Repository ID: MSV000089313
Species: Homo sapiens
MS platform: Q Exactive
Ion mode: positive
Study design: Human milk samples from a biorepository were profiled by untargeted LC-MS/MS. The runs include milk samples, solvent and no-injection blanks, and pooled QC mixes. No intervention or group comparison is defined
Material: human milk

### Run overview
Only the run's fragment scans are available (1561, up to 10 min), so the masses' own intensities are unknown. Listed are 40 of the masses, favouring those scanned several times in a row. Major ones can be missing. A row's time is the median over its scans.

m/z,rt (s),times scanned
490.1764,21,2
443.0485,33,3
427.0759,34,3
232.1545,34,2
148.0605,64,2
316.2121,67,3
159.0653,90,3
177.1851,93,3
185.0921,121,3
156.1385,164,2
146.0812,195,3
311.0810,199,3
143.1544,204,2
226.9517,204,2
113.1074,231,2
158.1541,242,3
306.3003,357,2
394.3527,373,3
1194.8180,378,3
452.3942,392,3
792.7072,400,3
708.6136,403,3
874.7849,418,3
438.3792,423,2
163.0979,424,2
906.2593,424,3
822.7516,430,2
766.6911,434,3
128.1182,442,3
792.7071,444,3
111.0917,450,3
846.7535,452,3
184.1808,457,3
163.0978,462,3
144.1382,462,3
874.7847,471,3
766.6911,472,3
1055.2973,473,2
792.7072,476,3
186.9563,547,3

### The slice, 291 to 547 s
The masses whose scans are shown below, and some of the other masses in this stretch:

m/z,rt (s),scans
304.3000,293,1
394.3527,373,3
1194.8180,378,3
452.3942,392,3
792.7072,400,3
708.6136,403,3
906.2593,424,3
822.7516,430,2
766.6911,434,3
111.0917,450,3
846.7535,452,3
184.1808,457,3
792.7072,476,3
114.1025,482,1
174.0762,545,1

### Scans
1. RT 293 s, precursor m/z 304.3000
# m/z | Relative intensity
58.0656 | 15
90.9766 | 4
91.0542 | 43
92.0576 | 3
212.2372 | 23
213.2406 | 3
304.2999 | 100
Ion formula C21H38N+; adduct and structure open. Estimated probability 1.00. Likely class: Benzene and substituted derivatives.
Assigned peaks: m/z 58.0656 C3H8N+ | m/z 91.0542 C7H7+ | m/z 212.2372 C14H30N+ loss of C7H8 | m/z 304.2999 precursor

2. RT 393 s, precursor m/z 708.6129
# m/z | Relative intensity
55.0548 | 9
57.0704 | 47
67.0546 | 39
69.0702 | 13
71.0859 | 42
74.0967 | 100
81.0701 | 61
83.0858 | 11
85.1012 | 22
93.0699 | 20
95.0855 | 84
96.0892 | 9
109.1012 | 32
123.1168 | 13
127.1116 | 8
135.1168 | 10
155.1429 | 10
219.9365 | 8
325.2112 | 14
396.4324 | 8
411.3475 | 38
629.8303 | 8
Ion formula C43H82NO6+; adduct and structure open. Estimated probability 1.00.
Assigned peaks: m/z 55.0548 C4H7+ | m/z 57.0704 C4H9+ | m/z 67.0546 C5H7+ | m/z 69.0702 C5H9+ | m/z 71.0859 C5H11+ | m/z 81.0701 C6H9+ | m/z 83.0858 C6H11+ | m/z 85.1012 C6H13+ | m/z 93.0699 C7H9+ | m/z 95.0855 C7H11+ | m/z 109.1012 C8H13+ | m/z 123.1168 C9H15+ | m/z 127.1116 C8H15O+ | m/z 135.1168 C10H15+ | m/z 155.1429 C10H19O+ | m/z 411.3475 C25H47O4+

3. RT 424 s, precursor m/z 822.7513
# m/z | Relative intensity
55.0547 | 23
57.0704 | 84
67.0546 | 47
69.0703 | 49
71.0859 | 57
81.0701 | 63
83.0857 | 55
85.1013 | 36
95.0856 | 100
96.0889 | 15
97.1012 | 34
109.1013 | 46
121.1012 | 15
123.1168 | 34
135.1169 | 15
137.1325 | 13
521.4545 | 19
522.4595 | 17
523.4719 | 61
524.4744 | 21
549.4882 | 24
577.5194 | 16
Best ion formula, uncertain: C51H100NO6+.
Assigned peaks: m/z 55.0547 C4H7+ | m/z 57.0704 C4H9+ | m/z 67.0546 C5H7+ | m/z 69.0703 C5H9+ | m/z 71.0859 C5H11+ | m/z 81.0701 C6H9+ | m/z 83.0857 C6H11+ | m/z 85.1013 C6H13+ | m/z 95.0856 C7H11+ | m/z 97.1012 C7H13+ | m/z 109.1013 C8H13+ | m/z 121.1012 C9H13+ | m/z 123.1168 C9H15+ | m/z 135.1169 C10H15+ | m/z 137.1325 C10H17+ | m/z 523.4719 C33H63O4+ | m/z 549.4882 C35H65O4+ | m/z 577.5194 C37H69O4+

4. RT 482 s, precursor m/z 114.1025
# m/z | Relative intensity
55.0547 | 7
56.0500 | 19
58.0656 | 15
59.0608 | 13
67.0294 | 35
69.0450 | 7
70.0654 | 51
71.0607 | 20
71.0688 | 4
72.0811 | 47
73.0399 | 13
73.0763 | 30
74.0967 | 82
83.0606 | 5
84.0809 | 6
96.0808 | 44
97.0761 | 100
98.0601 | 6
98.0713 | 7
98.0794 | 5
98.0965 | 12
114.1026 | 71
Ion formula C5H12N3+; adduct and structure open. Estimated probability 1.00.
Assigned peaks: m/z 55.0547 C4H7+ loss of CH5N3 | m/z 56.0500 C3H6N+ loss of C2H6N2 | m/z 58.0656 C3H8N+ loss of C2H4N2 | m/z 59.0608 C2H7N2+ loss of C3H5N | m/z 69.0450 C3H5N2+ loss of C2H7N | m/z 70.0654 C4H8N+ loss of CH4N2 | m/z 71.0607 C3H7N2+ loss of C2H5N | m/z 72.0811 C4H10N+ loss of CH2N2 | m/z 73.0763 C3H9N2+ loss of C2H3N | m/z 74.0967 C4H12N+ loss of CN2 | m/z 83.0606 C4H7N2+ loss of CH5N | m/z 97.0761 C5H9N2+ loss of NH3 | m/z 98.0713 C4H8N3+ loss of CH4 | m/z 114.1026 precursor

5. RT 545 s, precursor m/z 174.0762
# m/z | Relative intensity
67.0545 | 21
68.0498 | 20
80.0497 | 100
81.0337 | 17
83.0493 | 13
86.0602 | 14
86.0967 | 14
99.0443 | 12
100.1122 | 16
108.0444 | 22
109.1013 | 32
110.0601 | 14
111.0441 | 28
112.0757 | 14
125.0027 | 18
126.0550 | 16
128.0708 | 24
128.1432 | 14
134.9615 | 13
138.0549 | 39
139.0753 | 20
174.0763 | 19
Ion formula C7H12NO4+; adduct and structure open. Estimated probability 0.98.
Assigned peaks: m/z 67.0545 C5H7+ | m/z 68.0498 C4H6N+ | m/z 80.0497 C5H6N+ loss of C2H6O4 | m/z 81.0337 C5H5O+ loss of C2H7NO3 | m/z 83.0493 C5H7O+ loss of C2H5NO3 | m/z 86.0602 C4H8NO+ loss of C3H4O3 | m/z 86.0967 C5H12N+ loss of C2O4 | m/z 99.0443 C5H7O2+ loss of C2H5NO2 | m/z 108.0444 C6H6NO+ | m/z 110.0601 C6H8NO+ loss of CH2O2 + H2O | m/z 111.0441 C6H7O2+ loss of CH5NO2 | m/z 112.0757 C6H10NO+ loss of CH2O3 | m/z 126.0550 C6H8NO2+ loss of CH4O2 | m/z 128.0708 C6H10NO2+ loss of CH2O2 | m/z 138.0549 C7H8NO2+ loss of 2 H2O | m/z 174.0763 precursor

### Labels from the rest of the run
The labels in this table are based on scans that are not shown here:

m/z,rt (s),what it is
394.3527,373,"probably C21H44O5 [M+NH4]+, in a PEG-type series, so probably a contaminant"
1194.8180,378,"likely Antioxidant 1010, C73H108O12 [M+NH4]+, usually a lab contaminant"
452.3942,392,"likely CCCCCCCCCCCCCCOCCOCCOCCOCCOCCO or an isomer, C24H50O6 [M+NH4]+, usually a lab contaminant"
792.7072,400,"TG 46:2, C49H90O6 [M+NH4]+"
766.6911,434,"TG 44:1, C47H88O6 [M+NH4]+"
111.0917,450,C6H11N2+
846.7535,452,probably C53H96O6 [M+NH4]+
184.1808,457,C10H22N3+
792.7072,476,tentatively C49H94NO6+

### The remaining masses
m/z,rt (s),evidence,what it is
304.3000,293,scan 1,C21H38N+
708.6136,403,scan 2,C43H82NO6+
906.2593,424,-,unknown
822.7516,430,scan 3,tentatively C51H100NO6+
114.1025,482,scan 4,C5H12N3+
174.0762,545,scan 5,C7H12NO4+